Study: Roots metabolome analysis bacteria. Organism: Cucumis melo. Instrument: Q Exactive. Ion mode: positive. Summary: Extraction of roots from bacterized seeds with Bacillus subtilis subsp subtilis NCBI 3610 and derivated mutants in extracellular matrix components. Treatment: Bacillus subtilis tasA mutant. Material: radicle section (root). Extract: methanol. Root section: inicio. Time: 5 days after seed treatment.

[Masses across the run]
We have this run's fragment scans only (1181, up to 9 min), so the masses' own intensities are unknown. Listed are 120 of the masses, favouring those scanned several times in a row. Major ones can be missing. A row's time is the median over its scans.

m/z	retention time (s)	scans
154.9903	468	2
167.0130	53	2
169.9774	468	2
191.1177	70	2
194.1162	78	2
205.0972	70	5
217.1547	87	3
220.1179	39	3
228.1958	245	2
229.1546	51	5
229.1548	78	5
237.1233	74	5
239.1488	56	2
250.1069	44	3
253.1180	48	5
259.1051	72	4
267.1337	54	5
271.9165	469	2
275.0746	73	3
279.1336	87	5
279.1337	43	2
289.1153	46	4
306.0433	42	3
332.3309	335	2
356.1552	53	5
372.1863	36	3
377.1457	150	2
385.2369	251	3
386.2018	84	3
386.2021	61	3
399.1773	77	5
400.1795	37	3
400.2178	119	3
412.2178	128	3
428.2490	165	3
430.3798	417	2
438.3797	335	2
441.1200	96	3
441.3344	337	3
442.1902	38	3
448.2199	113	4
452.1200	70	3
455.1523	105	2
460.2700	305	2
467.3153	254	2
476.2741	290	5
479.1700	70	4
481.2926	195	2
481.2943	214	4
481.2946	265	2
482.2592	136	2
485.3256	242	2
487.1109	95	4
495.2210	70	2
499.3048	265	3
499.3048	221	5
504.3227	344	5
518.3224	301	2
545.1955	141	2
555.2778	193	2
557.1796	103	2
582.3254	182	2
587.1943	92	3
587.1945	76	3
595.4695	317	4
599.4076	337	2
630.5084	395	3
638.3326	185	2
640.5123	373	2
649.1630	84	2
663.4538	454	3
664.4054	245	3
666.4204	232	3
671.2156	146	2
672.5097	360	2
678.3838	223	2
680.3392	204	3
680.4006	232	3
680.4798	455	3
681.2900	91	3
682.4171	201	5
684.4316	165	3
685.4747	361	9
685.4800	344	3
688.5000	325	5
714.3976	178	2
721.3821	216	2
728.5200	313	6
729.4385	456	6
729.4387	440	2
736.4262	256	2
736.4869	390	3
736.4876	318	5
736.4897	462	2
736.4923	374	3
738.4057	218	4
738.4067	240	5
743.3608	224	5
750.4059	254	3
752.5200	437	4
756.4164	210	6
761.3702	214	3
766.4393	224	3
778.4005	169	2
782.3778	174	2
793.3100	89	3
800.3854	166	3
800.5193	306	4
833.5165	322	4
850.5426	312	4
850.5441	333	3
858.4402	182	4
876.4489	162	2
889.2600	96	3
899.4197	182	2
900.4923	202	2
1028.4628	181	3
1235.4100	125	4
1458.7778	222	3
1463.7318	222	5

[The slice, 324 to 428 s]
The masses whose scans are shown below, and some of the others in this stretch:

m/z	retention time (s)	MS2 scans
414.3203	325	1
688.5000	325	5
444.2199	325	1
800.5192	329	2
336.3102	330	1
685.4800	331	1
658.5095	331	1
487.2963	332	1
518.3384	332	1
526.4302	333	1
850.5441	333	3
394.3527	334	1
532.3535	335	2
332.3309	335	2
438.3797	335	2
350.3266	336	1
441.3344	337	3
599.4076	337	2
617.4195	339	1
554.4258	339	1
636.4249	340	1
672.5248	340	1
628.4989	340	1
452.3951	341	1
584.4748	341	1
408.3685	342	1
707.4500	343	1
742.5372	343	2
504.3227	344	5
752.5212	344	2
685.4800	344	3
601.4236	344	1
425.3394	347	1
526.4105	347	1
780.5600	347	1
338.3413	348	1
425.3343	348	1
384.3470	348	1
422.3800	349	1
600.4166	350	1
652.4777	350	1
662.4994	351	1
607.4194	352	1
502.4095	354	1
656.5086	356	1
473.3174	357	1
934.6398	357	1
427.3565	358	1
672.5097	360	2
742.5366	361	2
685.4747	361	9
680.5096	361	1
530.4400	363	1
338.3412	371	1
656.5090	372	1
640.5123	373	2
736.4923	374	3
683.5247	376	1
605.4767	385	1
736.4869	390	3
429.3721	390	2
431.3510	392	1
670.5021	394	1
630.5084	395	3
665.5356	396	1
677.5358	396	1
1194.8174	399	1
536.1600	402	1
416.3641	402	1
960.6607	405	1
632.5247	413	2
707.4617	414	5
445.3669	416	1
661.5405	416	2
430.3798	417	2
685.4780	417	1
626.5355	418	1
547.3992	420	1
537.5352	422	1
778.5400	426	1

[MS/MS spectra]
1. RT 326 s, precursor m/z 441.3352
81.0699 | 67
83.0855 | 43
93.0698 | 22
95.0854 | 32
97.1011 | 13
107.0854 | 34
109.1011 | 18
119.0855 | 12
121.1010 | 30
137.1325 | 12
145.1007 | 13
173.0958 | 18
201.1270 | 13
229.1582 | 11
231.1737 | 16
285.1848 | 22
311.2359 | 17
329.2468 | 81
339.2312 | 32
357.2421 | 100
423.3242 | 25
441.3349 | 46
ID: Ion formula C29H45O3+; adduct and structure open. Estimated probability 1.00.
Peak assignments:
441.3349 = C29H45O3+ precursor
423.3242 = C29H43O2+
357.2421 = C23H33O3+
339.2312 = C23H31O2+
329.2468 = C22H33O2+
311.2359 = C22H31O+
285.1848 = C19H25O2+
231.1737 = C16H23O+
229.1582 = C16H21O+
201.1270 = C14H17O+
173.0958 = C12H13O+
145.1007 = C11H13+
137.1325 = C10H17+
121.1010 = C9H13+
119.0855 = C9H11+
109.1011 = C8H13+
107.0854 = C8H11+
97.1011 = C7H13+
95.0854 = C7H11+
93.0698 = C7H9+
83.0855 = C6H11+
81.0699 = C6H9+

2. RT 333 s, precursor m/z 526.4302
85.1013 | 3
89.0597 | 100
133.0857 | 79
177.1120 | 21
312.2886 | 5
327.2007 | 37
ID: C27H60NO8+; most likely C27H56O8 as [M+NH4]+. No structure assigned. Estimated probability 0.99. Likely class: Organooxygen compounds.
Candidates for C27H56O8 [M+NH4]+, with the chance of each:
CCCCCCCCCCCCCOCCOCCOCCOCCOCCOCCOCCO: 0.19
CCCCCCCCCCCC(C)OCCOCCOCCOCCOCCOCCOCCO (in silico): 0.10
other: 0.71
Peak assignments:
327.2007 = C14H31O8+

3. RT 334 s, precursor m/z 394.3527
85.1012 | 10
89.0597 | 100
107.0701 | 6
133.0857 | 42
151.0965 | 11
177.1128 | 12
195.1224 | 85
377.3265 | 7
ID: C21H48NO5+; most likely C21H44O5 as [M+NH4]+. No structure assigned. Estimated probability 0.97. Likely class: Organooxygen compounds.
Candidates for C21H44O5 [M+NH4]+, with the chance of each:
2-[2-[2-(2-tridecoxyethoxy)ethoxy]ethoxy]ethanol, CCCCCCCCCCCCCOCCOCCOCCOCCO: 0.13
2-[2-[2-(2-tridecan-7-yloxyethoxy)ethoxy]ethoxy]ethanol, CCCCCCC(CCCCCC)OCCOCCOCCOCCO: 0.06
CCCCCCCCCCCC(C)OCCOCCOCCOCCO (in silico): 0.04
other: 0.77
Peak assignments:
377.3265 = C21H45O5+
195.1224 = C8H19O5+
151.0965 = C6H15O4+
107.0701 = C4H11O3+
85.1012 = C6H13+

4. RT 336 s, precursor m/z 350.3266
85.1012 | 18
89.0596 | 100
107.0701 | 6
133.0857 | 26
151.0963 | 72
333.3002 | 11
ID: C19H44NO4+; most likely C19H40O4 as [M+NH4]+. No structure assigned. Estimated probability 0.93. Likely class: Organooxygen compounds.
Candidates for C19H40O4 [M+NH4]+, with the chance of each:
2-[2-(2-tridecoxyethoxy)ethoxy]ethanol, CCCCCCCCCCCCCOCCOCCOCCO: 0.50
2-[2-(2-tridecan-2-yloxyethoxy)ethoxy]ethanol, CCCCCCCCCCCC(C)OCCOCCOCCO: 0.09
other: 0.41
Peak assignments:
333.3002 = C19H41O4+
151.0963 = C6H15O4+
107.0701 = C4H11O3+
85.1012 = C6H13+

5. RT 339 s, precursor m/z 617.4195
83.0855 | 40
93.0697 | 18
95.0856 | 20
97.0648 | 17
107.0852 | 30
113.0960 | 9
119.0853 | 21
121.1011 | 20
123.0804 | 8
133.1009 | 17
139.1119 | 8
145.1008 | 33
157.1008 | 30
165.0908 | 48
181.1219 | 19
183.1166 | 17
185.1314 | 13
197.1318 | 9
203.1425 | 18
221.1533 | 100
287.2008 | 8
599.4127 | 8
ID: C40H57O5+; most likely C40H56O5 as [M+H]+. No structure assigned. Estimated probability 0.87. Likely class: Prenol lipids.
Peak assignments:
287.2008 = C19H27O2+
221.1533 = C14H21O2+
203.1425 = C14H19O+
197.1318 = C15H17+
185.1314 = C14H17+
183.1166 = C14H15+
181.1219 = C11H17O2+
165.0908 = C10H13O2+
157.1008 = C12H13+
145.1008 = C11H13+
139.1119 = C9H15O+
133.1009 = C10H13+
123.0804 = C8H11O+
121.1011 = C9H13+
119.0853 = C9H11+
113.0960 = C7H13O+
107.0852 = C8H11+
97.0648 = C6H9O+
95.0856 = C7H11+
93.0697 = C7H9+
83.0855 = C6H11+

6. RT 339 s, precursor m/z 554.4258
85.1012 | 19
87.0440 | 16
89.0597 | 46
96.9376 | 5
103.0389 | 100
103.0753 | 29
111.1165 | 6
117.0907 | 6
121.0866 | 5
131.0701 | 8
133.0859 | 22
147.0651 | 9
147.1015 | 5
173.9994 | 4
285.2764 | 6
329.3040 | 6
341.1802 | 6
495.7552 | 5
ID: [M+NH4]+ of C28H56O9; probably CCCCCCCCCCCCCCOCCOCCOCCOCCOCCOCCOCC(=O)O or a near isomer. Estimated probability 0.70.
Peak assignments:
341.1802 = C14H29O9+
329.3040 = C20H41O3+
147.1015 = C7H15O3+
147.0651 = C6H11O4+
133.0859 = C6H13O3+
131.0701 = C6H11O3+
121.0866 = C5H13O3+
117.0907 = C6H13O2+
111.1165 = C8H15+
103.0753 = C5H11O2+
103.0389 = C4H7O3+
89.0597 = C4H9O2+
87.0440 = C4H7O2+
85.1012 = C6H13+

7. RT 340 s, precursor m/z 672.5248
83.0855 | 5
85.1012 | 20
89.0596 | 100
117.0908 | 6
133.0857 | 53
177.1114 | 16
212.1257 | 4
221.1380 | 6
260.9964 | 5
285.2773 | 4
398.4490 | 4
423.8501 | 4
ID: C34H74NO11+; most likely C34H70O11 as [M+NH4]+. No structure assigned. Estimated probability 0.95. Likely class: Organooxygen compounds.
Candidates for C34H70O11 [M+NH4]+, with the chance of each:
CCCCCCCCCCCCCCOCCOCCOCCOCCOCCOCCOCCOCCOCCOCCO: 0.50
other: 0.50
Peak assignments:
285.2773 = C18H37O2+
221.1380 = C10H21O5+
177.1114 = C8H17O4+
133.0857 = C6H13O3+
117.0908 = C6H13O2+
89.0596 = C4H9O2+
85.1012 = C6H13+
83.0855 = C6H11+

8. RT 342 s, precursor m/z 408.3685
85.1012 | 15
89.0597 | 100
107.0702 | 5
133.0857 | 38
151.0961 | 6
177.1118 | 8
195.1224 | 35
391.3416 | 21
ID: Tentatively 2-[2-[2-(2-tetradecoxyethoxy)ethoxy]ethoxy]ethanol, CCCCCCCCCCCCCCOCCOCCOCCOCCO or a related isomer (C22H46O5, [M+NH4]+). Estimated probability 0.69. Likely class: Organooxygen compounds.
Peak assignments:
391.3416 = C22H47O5+
195.1224 = C8H19O5+
151.0961 = C6H15O4+
107.0702 = C4H11O3+
85.1012 = C6H13+

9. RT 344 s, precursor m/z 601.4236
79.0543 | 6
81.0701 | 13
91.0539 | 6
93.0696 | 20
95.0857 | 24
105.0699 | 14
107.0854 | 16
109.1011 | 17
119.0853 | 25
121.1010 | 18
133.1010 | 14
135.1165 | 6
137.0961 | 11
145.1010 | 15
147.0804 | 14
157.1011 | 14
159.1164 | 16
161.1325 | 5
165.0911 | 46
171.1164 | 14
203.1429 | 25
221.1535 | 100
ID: Ion formula C40H57O4+; adduct and structure open. Estimated probability 1.00. Likely class: Prenol lipids.
Peak assignments:
221.1535 = C14H21O2+
203.1429 = C14H19O+
171.1164 = C13H15+
165.0911 = C10H13O2+
161.1325 = C12H17+
159.1164 = C12H15+
157.1011 = C12H13+
147.0804 = C10H11O+
145.1010 = C11H13+
137.0961 = C9H13O+
135.1165 = C10H15+
133.1010 = C10H13+
121.1010 = C9H13+
119.0853 = C9H11+
109.1011 = C8H13+
107.0854 = C8H11+
105.0699 = C8H9+
95.0857 = C7H11+
93.0696 = C7H9+
91.0539 = C7H7+
81.0701 = C6H9+
79.0543 = C6H7+

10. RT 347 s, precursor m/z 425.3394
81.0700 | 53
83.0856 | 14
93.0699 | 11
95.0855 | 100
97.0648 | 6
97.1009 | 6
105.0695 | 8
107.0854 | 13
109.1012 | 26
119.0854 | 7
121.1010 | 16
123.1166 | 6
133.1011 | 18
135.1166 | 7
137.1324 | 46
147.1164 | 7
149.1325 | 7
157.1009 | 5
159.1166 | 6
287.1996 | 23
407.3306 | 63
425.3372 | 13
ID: Ion formula C29H45O2+; adduct and structure open. Estimated probability 0.97. Likely class: Steroids and steroid derivatives.
Peak assignments:
425.3372 = C29H45O2+ precursor
407.3306 = C29H43O+
287.1996 = C19H27O2+
159.1166 = C12H15+
157.1009 = C12H13+
149.1325 = C11H17+
147.1164 = C11H15+
137.1324 = C10H17+
135.1166 = C10H15+
133.1011 = C10H13+
123.1166 = C9H15+
121.1010 = C9H13+
119.0854 = C9H11+
109.1012 = C8H13+
107.0854 = C8H11+
105.0695 = C8H9+
97.1009 = C7H13+
97.0648 = C6H9O+
95.0855 = C7H11+
93.0699 = C7H9+
83.0856 = C6H11+
81.0700 = C6H9+

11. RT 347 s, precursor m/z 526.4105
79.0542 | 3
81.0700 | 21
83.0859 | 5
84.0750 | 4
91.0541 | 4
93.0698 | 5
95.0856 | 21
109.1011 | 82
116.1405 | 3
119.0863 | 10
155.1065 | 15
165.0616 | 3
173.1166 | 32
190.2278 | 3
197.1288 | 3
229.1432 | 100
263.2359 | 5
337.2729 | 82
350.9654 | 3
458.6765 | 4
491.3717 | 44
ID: C30H56NO6+; most likely C30H52O6 as [M+NH4]+. No structure assigned. Estimated probability 0.99. Likely class: Glycerolipids.
Peak assignments:
491.3717 = C30H51O5+
337.2729 = C21H37O3+
263.2359 = C18H31O+
229.1432 = C12H21O4+
173.1166 = C9H17O3+
155.1065 = C9H15O2+
119.0863 = C9H11+
109.1011 = C8H13+
95.0856 = C7H11+
93.0698 = C7H9+
91.0541 = C7H7+
83.0859 = C6H11+
81.0700 = C6H9+

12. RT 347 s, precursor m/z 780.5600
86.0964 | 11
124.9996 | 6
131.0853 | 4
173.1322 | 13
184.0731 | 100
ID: Low-mass fragments fit 173.1322 C13H17+, 86.0964 C5H12N+.

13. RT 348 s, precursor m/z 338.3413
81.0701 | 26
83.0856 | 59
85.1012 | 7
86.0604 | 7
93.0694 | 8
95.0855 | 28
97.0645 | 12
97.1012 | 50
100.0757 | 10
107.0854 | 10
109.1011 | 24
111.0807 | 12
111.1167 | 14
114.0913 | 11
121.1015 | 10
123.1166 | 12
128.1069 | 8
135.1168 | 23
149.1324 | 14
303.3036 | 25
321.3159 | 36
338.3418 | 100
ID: Ion formula C22H44NO+; adduct and structure open. Estimated probability 1.00. Likely class: Fatty Acyls.
Peak assignments:
338.3418 = C22H44NO+ precursor
321.3159 = C22H41O+
303.3036 = C22H39+
149.1324 = C11H17+
135.1168 = C10H15+
128.1069 = C7H14NO+
123.1166 = C9H15+
121.1015 = C9H13+
114.0913 = C6H12NO+
111.1167 = C8H15+
111.0807 = C7H11O+
109.1011 = C8H13+
107.0854 = C8H11+
100.0757 = C5H10NO+
97.1012 = C7H13+
97.0645 = C6H9O+
95.0855 = C7H11+
93.0694 = C7H9+
86.0604 = C4H8NO+
85.1012 = C6H13+
83.0856 = C6H11+
81.0701 = C6H9+

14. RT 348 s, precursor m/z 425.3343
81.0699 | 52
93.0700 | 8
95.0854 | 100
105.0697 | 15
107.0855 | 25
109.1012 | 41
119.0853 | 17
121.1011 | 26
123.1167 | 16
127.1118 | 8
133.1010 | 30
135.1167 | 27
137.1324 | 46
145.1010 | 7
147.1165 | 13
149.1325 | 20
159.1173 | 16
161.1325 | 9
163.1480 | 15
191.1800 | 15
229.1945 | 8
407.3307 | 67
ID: Low-mass fragments fit 163.1480 C12H19+, 161.1325 C12H17+, 159.1173 C12H15+, 149.1325 C11H17+, 147.1165 C11H15+, 145.1010 C11H13+, 137.1324 C10H17+, 135.1167 C10H15+, 133.1010 C10H13+, 127.1118 C8H15O+, 123.1167 C9H15+, 121.1011 C9H13+, 119.0853 C9H11+, 109.1012 C8H13+, 107.0855 C8H11+, 105.0697 C8H9+, 95.0854 C7H11+, 93.0700 C7H9+, 81.0699 C6H9+.

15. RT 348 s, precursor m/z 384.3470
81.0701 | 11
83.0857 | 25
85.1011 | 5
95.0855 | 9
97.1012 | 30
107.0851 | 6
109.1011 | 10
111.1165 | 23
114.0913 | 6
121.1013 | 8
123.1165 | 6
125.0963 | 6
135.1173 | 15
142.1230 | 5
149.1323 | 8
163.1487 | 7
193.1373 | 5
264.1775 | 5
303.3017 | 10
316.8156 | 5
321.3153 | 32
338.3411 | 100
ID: C23H46NO3+; most likely C23H45NO3 as [M+H]+. No structure assigned. Estimated probability 0.95.
Candidates for C23H45NO3 [M+H]+, with the chance of each:
23-amino-23-oxotricosanoic acid, NC(=O)CCCCCCCCCCCCCCCCCCCCCC(=O)O: 0.14
other: 0.86
Peak assignments:
338.3411 = C22H44NO+
321.3153 = C22H41O+
163.1487 = C12H19+
149.1323 = C11H17+
142.1230 = C8H16NO+
135.1173 = C10H15+
125.0963 = C8H13O+
123.1165 = C9H15+
121.1013 = C9H13+
114.0913 = C6H12NO+
111.1165 = C8H15+
109.1011 = C8H13+
107.0851 = C8H11+
97.1012 = C7H13+
95.0855 = C7H11+
85.1011 = C6H13+
83.0857 = C6H11+
81.0701 = C6H9+

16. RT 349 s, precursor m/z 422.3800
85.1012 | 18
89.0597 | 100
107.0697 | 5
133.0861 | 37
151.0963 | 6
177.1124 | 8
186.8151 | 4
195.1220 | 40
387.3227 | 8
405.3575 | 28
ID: Low-mass fragments fit 133.0861 C6H13O3+, 107.0697 C4H11O3+, 89.0597 C4H9O2+, 85.1012 C6H13+.

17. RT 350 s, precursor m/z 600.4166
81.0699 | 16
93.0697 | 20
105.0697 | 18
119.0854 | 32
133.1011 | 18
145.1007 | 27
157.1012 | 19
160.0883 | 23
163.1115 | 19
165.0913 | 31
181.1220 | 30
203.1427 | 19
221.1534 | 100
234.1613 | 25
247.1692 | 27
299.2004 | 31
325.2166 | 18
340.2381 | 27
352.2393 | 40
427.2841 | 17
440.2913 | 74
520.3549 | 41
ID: Low-mass fragments fit 165.0913 C10H13O2+, 163.1115 C11H15O+, 157.1012 C12H13+, 145.1007 C11H13+, 133.1011 C10H13+, 119.0854 C9H11+, 105.0697 C8H9+, 93.0697 C7H9+, 81.0699 C6H9+. Candidate ion formulas, none certain: C36H59NO4P+, score 0.22.

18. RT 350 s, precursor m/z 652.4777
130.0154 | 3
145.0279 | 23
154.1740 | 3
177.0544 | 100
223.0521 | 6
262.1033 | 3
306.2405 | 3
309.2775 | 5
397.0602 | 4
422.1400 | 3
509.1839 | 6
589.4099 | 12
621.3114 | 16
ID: Tentatively COc1cc(C=CC(=O)OCCCCCCCCCCCCCCCCCCCCCCCC(=O)OCC(O)CO)ccc1O or a related isomer (C37H62O8, [M+NH4]+). Estimated probability 0.59. Likely class: Cinnamic acids and derivatives.
Peak assignments:
589.4099 = C35H57O7+
309.2775 = C20H37O2+
177.0544 = C10H9O3+
145.0279 = C9H5O2+

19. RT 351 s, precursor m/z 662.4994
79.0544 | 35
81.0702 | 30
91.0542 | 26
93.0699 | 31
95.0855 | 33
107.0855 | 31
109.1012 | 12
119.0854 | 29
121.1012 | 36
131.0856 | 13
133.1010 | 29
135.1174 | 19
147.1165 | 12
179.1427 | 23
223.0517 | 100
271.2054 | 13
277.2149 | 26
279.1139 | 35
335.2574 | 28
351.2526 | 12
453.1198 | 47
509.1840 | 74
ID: Low-mass fragments fit 147.1165 C11H15+, 135.1174 C10H15+, 133.1010 C10H13+, 131.0856 C10H11+, 121.1012 C9H13+, 119.0854 C9H11+, 109.1012 C8H13+, 107.0855 C8H11+, 95.0855 C7H11+, 93.0699 C7H9+, 91.0542 C7H7+, 81.0702 C6H9+, 79.0544 C6H7+.

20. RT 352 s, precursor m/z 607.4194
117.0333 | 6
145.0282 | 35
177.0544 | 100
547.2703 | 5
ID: C35H59O8+; most likely C35H58O8 as [M+H]+. No structure assigned. Estimated probability 0.99. Likely class: Cinnamic acids and derivatives.
Candidates for C35H58O8 [M+H]+, with the chance of each:
COc1cc(C=CC(=O)OCCCCCCCCCCCCCCCCCCCCCC(=O)OCC(O)CO)ccc1O (in silico): 0.19
other: 0.81
Peak assignments:
177.0544 = C10H9O3+
145.0282 = C9H5O2+
117.0333 = C8H5O+

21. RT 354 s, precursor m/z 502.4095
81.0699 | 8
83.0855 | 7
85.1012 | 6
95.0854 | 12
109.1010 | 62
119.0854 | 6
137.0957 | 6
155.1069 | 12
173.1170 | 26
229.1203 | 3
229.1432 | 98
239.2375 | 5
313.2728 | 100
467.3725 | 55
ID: Ion formula C28H56NO6+; adduct and structure open. Estimated probability 1.00. Likely class: Glycerolipids.
Peak assignments:
467.3725 = C28H51O5+
313.2728 = C19H37O3+
239.2375 = C16H31O+
229.1432 = C12H21O4+
173.1170 = C9H17O3+
155.1069 = C9H15O2+
137.0957 = C9H13O+
119.0854 = C9H11+
109.1010 = C8H13+
95.0854 = C7H11+
85.1012 = C6H13+
83.0855 = C6H11+
81.0699 = C6H9+

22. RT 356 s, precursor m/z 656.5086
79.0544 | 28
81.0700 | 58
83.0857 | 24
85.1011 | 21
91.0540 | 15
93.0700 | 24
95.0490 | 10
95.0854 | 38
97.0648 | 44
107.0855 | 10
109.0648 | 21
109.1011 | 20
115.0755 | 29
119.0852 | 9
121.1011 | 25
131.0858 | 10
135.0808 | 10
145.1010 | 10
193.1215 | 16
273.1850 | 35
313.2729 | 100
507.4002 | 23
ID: C37H70NO8+; most likely C37H66O8 as [M+NH4]+. No structure assigned. Estimated probability 0.96. Likely class: Fatty Acyls.
Candidates for C37H66O8 [M+NH4]+, with the chance of each:
CCCCCCCCCCCCCCCC(=O)OCC(O)COC(=O)CC=CCC1C(O)CC(O)C1C=CC(O)CCCCC: 0.10
CCCCCC(O)C=CC1C(O)CC(O)C1CC=CCC(=O)OCC(O)COC(=O)CCCCCCCCCCCCC(C)C: 0.07
Bullatalicin, CCCCCCCCCCC(O)C1CCC(C(O)CCC(O)C2CCC(CCCCCCCC(O)CC3=CC(C)OC3=O)O2)O1: 0.05
other: 0.78
Peak assignments:
313.2729 = C19H37O3+
273.1850 = C18H25O2+
193.1215 = C12H17O2+
145.1010 = C11H13+
135.0808 = C9H11O+
131.0858 = C10H11+
121.1011 = C9H13+
119.0852 = C9H11+
115.0755 = C6H11O2+
109.1011 = C8H13+
109.0648 = C7H9O+
107.0855 = C8H11+
97.0648 = C6H9O+
95.0854 = C7H11+
95.0490 = C6H7O+
93.0700 = C7H9+
91.0540 = C7H7+
85.1011 = C6H13+
83.0857 = C6H11+
81.0700 = C6H9+
79.0544 = C6H7+

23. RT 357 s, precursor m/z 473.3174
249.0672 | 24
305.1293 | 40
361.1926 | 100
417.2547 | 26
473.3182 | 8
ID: C29H46O3P+; most likely C29H45O3P as [M+H]+. No structure assigned. Estimated probability 0.92. Likely class: Benzene and substituted derivatives.
Candidates for C29H45O3P [M+H]+, with the chance of each:
CC(C)(C)c1ccc(OP(C)(=O)Oc2ccc(C(C)(C)C)cc2C(C)(C)C)c(C(C)(C)C)c1: 0.25
bis(2,4-ditert-butylphenyl) methyl phosphite, COP(Oc1ccc(C(C)(C)C)cc1C(C)(C)C)Oc1ccc(C(C)(C)C)cc1C(C)(C)C: 0.14
Cc1cc(C(C)(C)C)c(OP(O)Oc2ccc(C(C)(C)C)cc2C(C)(C)C)c(C(C)(C)C)c1: 0.11
other: 0.50
Peak assignments:
473.3182 = C29H46O3P+ precursor
417.2547 = C25H38O3P+
361.1926 = C21H30O3P+
305.1293 = C17H22O3P+
249.0672 = C13H14O3P+

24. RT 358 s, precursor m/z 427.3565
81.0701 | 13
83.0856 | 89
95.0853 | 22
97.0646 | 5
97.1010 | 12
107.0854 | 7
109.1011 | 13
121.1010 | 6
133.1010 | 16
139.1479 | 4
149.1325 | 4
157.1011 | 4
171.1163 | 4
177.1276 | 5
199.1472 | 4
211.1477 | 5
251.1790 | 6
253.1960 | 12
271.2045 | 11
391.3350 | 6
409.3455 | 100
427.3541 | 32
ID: Ion formula C29H47O2+; adduct and structure open. Estimated probability 1.00. Likely class: Steroids and steroid derivatives.
Peak assignments:
427.3541 = C29H47O2+ precursor
409.3455 = C29H45O+
391.3350 = C29H43+
271.2045 = C19H27O+
253.1960 = C19H25+
211.1477 = C16H19+
199.1472 = C15H19+
177.1276 = C12H17O+
171.1163 = C13H15+
149.1325 = C11H17+
133.1010 = C10H13+
121.1010 = C9H13+
109.1011 = C8H13+
107.0854 = C8H11+
97.1010 = C7H13+
97.0646 = C6H9O+
95.0853 = C7H11+
83.0856 = C6H11+
81.0701 = C6H9+

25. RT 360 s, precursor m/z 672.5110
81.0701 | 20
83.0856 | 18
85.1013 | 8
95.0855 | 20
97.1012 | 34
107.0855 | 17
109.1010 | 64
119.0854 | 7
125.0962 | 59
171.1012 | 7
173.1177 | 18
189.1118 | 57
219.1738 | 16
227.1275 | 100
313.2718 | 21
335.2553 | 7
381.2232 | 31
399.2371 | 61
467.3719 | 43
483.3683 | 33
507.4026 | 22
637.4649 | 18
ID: Low-mass fragments fit 173.1177 C9H17O3+, 125.0962 C8H13O+, 119.0854 C9H11+, 109.1010 C8H13+, 107.0855 C8H11+, 97.1012 C7H13+, 95.0855 C7H11+, 85.1013 C6H13+, 83.0856 C6H11+, 81.0701 C6H9+.

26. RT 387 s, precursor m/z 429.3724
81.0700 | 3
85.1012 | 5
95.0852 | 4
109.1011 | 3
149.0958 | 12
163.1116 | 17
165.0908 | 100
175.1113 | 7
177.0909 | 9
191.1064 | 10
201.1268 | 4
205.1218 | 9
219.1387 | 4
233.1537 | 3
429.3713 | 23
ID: Ion formula C29H49O2+; adduct and structure open. Estimated probability 0.98. Likely class: Prenol lipids.
Peak assignments:
429.3713 = C29H49O2+ precursor
219.1387 = C14H19O2+
205.1218 = C13H17O2+
201.1268 = C14H17O+
191.1064 = C12H15O2+
177.0909 = C11H13O2+
175.1113 = C12H15O+
165.0908 = C10H13O2+
163.1116 = C11H15O+
149.0958 = C10H13O+
85.1012 = C6H13+

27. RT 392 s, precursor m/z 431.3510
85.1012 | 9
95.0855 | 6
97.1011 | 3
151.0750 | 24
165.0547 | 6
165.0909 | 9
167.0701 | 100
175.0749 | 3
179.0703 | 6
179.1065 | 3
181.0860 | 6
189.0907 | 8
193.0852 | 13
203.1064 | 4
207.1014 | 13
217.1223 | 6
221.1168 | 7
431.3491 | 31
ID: Ion formula C28H47O3+; adduct and structure open. Estimated probability 0.99. Likely class: Prenol lipids.
Peak assignments:
431.3491 = C28H47O3+ precursor
221.1168 = C13H17O3+
217.1223 = C14H17O2+
207.1014 = C12H15O3+
193.0852 = C11H13O3+
189.0907 = C12H13O2+
181.0860 = C10H13O3+
179.0703 = C10H11O3+
167.0701 = C9H11O3+
165.0909 = C10H13O2+
165.0547 = C9H9O3+
151.0750 = C9H11O2+
95.0855 = C7H11+
85.1012 = C6H13+

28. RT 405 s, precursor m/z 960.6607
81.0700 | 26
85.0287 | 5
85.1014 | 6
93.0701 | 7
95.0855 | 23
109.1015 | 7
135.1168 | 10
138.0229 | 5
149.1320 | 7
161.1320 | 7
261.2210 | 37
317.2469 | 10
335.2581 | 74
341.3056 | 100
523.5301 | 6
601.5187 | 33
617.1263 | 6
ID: [M+NH4]+ of DGDG 18:0_18:3, C51H90O15 (rule-based lipid annotation).
Peak assignments:
601.5187 = C39H69O4+
341.3056 = C21H41O3+
335.2581 = C21H35O3+
317.2469 = C21H33O2+
261.2210 = C18H29O+
161.1320 = C12H17+
149.1320 = C11H17+
135.1168 = C10H15+
109.1015 = C8H13+
95.0855 = C7H11+
93.0701 = C7H9+
85.1014 = C6H13+
85.0287 = C4H5O2+
81.0700 = C6H9+

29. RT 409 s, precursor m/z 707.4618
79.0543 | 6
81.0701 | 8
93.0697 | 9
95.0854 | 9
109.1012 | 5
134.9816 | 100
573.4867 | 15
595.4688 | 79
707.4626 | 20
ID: C38H69NaO8P+; most likely C38H69O8P as [M+Na]+. No structure assigned. Estimated probability 0.94. Likely class: Glycerophospholipids.
Peak assignments:
707.4626 = C38H69NaO8P+ precursor
134.9816 = CH5NaO4P+
109.1012 = C8H13+
95.0854 = C7H11+
93.0697 = C7H9+
81.0701 = C6H9+
79.0543 = C6H7+

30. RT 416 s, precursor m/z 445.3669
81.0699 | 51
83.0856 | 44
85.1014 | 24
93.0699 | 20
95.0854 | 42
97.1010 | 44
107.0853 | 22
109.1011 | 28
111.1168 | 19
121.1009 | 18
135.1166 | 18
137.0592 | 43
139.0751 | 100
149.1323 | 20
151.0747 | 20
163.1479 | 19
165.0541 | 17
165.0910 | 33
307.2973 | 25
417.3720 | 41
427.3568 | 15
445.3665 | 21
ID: Ion formula C29H49O3+; adduct and structure open. Estimated probability 0.98.
Peak assignments:
445.3665 = C29H49O3+ precursor
427.3568 = C29H47O2+
417.3720 = C28H49O2+
165.0910 = C10H13O2+
165.0541 = C9H9O3+
163.1479 = C12H19+
151.0747 = C9H11O2+
149.1323 = C11H17+
139.0751 = C8H11O2+
137.0592 = C8H9O2+
135.1166 = C10H15+
121.1009 = C9H13+
111.1168 = C8H15+
109.1011 = C8H13+
107.0853 = C8H11+
97.1010 = C7H13+
95.0854 = C7H11+
93.0699 = C7H9+
85.1014 = C6H13+
83.0856 = C6H11+
81.0699 = C6H9+

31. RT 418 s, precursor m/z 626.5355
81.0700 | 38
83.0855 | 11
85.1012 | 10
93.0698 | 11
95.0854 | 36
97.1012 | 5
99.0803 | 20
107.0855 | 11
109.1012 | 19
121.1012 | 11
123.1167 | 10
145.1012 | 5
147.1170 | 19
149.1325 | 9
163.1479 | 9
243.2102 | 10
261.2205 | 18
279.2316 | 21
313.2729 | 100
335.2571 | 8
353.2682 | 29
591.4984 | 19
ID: Best ion formula, uncertain: C37H72NO6+.
Peak assignments:
591.4984 = C37H67O5+
353.2682 = C21H37O4+
335.2571 = C21H35O3+
313.2729 = C19H37O3+
279.2316 = C18H31O2+
261.2205 = C18H29O+
243.2102 = C18H27+
163.1479 = C12H19+
149.1325 = C11H17+
147.1170 = C11H15+
145.1012 = C11H13+
123.1167 = C9H15+
121.1012 = C9H13+
109.1012 = C8H13+
107.0855 = C8H11+
99.0803 = C6H11O+
97.1012 = C7H13+
95.0854 = C7H11+
93.0698 = C7H9+
85.1012 = C6H13+
83.0855 = C6H11+
81.0700 = C6H9+

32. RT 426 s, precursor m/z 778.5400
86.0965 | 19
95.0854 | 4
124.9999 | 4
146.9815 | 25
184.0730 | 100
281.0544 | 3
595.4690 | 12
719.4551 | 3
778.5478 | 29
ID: Ion formula C42H78NNaO8P+; adduct and structure open. Estimated probability 0.97. Likely class: Glycerophospholipids.
Peak assignments:
146.9815 = C2H5NaO4P+
86.0965 = C5H12N+

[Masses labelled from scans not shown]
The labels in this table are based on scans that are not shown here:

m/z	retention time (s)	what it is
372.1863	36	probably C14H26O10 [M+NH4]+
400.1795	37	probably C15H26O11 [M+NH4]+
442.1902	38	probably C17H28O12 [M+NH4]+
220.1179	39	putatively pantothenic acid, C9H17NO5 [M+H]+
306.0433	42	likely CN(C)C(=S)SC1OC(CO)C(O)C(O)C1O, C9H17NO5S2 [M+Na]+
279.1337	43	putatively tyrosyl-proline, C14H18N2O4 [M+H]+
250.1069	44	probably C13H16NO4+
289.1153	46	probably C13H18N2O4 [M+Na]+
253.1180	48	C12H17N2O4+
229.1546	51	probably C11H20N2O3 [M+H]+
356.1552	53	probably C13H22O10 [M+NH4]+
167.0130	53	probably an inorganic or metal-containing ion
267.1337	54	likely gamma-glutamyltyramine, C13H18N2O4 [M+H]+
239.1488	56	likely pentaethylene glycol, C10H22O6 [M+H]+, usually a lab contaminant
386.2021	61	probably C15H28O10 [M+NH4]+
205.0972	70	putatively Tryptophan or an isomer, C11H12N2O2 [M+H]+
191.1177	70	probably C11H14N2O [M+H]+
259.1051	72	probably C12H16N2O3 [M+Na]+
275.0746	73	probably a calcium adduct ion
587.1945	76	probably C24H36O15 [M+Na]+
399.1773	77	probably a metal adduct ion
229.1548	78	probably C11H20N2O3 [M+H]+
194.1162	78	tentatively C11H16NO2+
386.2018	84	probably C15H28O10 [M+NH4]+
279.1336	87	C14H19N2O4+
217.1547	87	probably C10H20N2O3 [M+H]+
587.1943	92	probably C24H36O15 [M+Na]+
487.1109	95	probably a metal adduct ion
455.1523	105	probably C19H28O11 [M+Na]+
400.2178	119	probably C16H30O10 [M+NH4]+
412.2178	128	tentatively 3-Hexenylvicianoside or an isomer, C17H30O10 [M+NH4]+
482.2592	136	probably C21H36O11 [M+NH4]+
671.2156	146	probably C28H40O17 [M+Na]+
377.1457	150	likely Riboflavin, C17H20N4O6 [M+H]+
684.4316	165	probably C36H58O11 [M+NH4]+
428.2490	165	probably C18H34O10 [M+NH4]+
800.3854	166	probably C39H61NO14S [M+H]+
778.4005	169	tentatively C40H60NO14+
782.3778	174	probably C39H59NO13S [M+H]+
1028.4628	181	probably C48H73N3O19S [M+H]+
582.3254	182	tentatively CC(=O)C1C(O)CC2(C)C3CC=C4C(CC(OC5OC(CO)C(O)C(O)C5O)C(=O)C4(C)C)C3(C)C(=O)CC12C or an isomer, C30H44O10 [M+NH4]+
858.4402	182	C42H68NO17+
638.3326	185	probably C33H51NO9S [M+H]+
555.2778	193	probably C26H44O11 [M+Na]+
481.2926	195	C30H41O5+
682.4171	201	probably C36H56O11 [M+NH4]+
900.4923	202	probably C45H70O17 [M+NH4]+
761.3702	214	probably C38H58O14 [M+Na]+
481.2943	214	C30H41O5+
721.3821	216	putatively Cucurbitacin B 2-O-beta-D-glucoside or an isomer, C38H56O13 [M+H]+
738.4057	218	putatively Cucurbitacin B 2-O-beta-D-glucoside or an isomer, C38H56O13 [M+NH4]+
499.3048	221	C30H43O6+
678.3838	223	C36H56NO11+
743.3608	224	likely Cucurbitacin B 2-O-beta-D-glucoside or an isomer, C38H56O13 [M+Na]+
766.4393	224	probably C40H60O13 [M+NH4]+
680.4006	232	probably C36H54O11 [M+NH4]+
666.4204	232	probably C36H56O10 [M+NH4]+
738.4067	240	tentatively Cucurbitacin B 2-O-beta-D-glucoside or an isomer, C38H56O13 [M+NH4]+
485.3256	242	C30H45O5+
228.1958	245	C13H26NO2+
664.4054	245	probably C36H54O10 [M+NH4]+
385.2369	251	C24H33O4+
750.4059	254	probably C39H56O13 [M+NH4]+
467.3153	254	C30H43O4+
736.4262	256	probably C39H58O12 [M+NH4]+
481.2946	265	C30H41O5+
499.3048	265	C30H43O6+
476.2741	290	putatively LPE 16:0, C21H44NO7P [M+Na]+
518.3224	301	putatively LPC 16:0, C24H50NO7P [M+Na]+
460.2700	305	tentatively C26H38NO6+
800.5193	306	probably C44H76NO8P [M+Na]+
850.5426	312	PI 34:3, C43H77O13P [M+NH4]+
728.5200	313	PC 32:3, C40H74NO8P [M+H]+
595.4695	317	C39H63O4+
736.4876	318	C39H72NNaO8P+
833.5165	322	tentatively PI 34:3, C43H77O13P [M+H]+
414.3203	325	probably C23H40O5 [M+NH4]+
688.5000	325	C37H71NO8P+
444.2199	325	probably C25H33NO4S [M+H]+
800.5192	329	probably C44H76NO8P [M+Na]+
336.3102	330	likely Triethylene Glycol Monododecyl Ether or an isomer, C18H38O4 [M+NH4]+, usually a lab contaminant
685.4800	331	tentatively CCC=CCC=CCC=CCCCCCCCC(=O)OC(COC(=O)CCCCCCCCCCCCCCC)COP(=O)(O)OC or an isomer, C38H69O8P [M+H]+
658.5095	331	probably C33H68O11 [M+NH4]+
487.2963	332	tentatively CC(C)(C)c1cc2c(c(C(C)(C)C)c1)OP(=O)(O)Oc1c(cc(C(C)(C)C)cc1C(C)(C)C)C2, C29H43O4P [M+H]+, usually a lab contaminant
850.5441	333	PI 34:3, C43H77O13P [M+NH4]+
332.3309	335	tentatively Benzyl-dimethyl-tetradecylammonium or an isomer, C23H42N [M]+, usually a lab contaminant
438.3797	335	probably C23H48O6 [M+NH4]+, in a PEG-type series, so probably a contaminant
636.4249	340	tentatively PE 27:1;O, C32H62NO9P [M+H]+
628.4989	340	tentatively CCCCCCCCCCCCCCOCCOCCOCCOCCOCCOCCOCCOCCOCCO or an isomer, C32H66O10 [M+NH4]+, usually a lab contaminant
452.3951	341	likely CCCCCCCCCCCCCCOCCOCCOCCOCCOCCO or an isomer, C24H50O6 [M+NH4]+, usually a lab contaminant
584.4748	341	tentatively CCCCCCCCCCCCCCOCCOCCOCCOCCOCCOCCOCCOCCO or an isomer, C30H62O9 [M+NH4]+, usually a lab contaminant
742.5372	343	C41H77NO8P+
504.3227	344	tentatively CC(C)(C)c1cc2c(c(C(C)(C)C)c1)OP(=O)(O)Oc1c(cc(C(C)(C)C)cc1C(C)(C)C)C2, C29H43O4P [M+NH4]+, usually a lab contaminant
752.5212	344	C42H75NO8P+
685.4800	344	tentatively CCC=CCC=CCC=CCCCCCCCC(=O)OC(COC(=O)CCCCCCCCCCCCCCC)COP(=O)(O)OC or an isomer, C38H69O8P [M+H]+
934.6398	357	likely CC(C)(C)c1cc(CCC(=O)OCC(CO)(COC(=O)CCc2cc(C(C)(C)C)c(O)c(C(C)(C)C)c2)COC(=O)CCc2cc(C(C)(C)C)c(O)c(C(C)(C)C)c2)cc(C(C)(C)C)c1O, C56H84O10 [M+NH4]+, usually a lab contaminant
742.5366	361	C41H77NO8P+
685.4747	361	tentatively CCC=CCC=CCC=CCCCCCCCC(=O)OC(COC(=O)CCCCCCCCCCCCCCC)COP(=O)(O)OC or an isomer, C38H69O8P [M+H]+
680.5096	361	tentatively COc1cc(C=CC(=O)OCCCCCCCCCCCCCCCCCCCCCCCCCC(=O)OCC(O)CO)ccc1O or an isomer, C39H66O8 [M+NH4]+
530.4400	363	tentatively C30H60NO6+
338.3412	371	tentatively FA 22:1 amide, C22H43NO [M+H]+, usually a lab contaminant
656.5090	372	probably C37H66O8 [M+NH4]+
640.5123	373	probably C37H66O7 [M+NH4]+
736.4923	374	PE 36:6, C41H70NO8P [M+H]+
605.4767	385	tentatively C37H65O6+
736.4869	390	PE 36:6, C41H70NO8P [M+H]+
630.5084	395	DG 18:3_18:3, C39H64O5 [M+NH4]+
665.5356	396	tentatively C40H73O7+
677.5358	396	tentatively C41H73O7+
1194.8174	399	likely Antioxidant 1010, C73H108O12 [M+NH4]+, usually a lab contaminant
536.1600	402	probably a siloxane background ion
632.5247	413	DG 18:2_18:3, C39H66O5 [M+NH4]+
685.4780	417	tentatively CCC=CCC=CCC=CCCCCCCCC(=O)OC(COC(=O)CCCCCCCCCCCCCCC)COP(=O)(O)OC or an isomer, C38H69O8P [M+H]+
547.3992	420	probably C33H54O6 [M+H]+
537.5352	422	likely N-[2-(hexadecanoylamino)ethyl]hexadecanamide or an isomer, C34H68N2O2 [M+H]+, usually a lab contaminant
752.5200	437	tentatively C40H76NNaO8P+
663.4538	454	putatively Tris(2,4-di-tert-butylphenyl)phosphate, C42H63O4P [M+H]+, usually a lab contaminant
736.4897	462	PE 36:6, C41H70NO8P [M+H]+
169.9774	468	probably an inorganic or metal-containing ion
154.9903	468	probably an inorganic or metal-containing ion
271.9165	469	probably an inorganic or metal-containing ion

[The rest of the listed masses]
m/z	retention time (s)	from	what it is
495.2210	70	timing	probably [2M+Na]+ of the molecule that gives 259.1051 (C12H16N2O3)
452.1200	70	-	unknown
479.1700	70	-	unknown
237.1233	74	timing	probably [M+H]+ of the molecule that gives 259.1051 (C12H16N2O3)
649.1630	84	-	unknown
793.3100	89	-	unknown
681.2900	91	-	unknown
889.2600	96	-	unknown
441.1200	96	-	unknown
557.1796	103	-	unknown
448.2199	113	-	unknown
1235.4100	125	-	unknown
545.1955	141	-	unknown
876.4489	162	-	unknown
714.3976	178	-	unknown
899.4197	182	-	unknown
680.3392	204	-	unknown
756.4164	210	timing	probably [M+NH4]+ of the molecule that gives 761.3702 (C38H58O14)
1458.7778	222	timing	probably [2M+NH4]+ of the molecule that gives 738.4057 (putatively Cucurbitacin B 2-O-beta-D-glucoside or an isomer)
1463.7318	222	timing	probably [2M+Na]+ of the molecule that gives 738.4057 (putatively Cucurbitacin B 2-O-beta-D-glucoside or an isomer)
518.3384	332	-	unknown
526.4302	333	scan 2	probably C27H56O8 [M+NH4]+, in a PEG-type series, so probably a contaminant
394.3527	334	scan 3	probably C21H44O5 [M+NH4]+, in a PEG-type series, so probably a contaminant
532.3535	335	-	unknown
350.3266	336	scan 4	probably C19H40O4 [M+NH4]+, in a PEG-type series, so probably a contaminant
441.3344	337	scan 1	C29H45O3+
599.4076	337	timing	probably [M+H-H2O]+ of the molecule that gives 617.4195 (C40H56O5)
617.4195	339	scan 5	probably C40H56O5 [M+H]+
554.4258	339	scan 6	likely CCCCCCCCCCCCCCOCCOCCOCCOCCOCCOCCOCC(=O)O or an isomer, C28H56O9 [M+NH4]+, usually a lab contaminant
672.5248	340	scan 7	probably C34H70O11 [M+NH4]+
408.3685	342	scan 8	tentatively 2-[2-[2-(2-tetradecoxyethoxy)ethoxy]ethoxy]ethanol or an isomer, C22H46O5 [M+NH4]+, usually a lab contaminant
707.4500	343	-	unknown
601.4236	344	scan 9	C40H57O4+
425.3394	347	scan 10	C29H45O2+
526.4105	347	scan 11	probably C30H52O6 [M+NH4]+
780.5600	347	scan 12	unknown
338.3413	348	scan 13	C22H44NO+
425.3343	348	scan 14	unknown
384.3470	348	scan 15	probably C23H45NO3 [M+H]+
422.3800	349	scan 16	unknown
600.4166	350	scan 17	unknown
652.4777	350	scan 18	tentatively COc1cc(C=CC(=O)OCCCCCCCCCCCCCCCCCCCCCCCC(=O)OCC(O)CO)ccc1O or an isomer, C37H62O8 [M+NH4]+
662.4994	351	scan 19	unknown
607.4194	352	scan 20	probably C35H58O8 [M+H]+
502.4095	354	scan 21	C28H56NO6+
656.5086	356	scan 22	probably C37H66O8 [M+NH4]+
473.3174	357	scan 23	probably C29H45O3P [M+H]+
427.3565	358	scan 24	C29H47O2+
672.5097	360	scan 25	unknown
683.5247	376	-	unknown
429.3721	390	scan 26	C29H49O2+
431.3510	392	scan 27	C28H47O3+
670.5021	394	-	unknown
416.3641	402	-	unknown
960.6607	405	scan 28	DGDG 18:0_18:3, C51H90O15 [M+NH4]+
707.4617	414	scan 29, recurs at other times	probably C38H69O8P [M+Na]+ (perhaps background, or a peak's tail)
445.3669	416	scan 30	C29H49O3+
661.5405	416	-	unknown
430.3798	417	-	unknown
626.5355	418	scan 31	tentatively C37H72NO6+
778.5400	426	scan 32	C42H78NNaO8P+
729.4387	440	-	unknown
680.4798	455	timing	probably [M+NH4]+ of the molecule that gives 663.4538 (putatively Tris(2,4-di-tert-butylphenyl)phosphate), usually a lab contaminant
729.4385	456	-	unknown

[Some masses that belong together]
- At 72 s, 3 masses probably come from one molecule, C12H16N2O3: 259.1051 [M+Na]+, 237.1233 [M+H]+ and 495.2210 [2M+Na]+.
- At 214 s, 2 masses probably come from one molecule, C38H58O14: 761.3702 [M+Na]+ and 756.4164 [M+NH4]+.
- At 218 s, 3 masses probably come from one molecule, putatively Cucurbitacin B 2-O-beta-D-glucoside or an isomer (C38H56O13): 738.4057 [M+NH4]+, 1463.7318 [2M+Na]+ and 1458.7778 [2M+NH4]+.
- At 339 s, 2 masses probably come from one molecule, C40H56O5: 617.4195 [M+H]+ and 599.4076 [M+H-H2O]+.
- At 454 s, 2 masses probably come from one molecule, putatively Tris(2,4-di-tert-butylphenyl)phosphate (C42H63O4P), usually a lab contaminant: 663.4538 [M+H]+ and 680.4798 [M+NH4]+.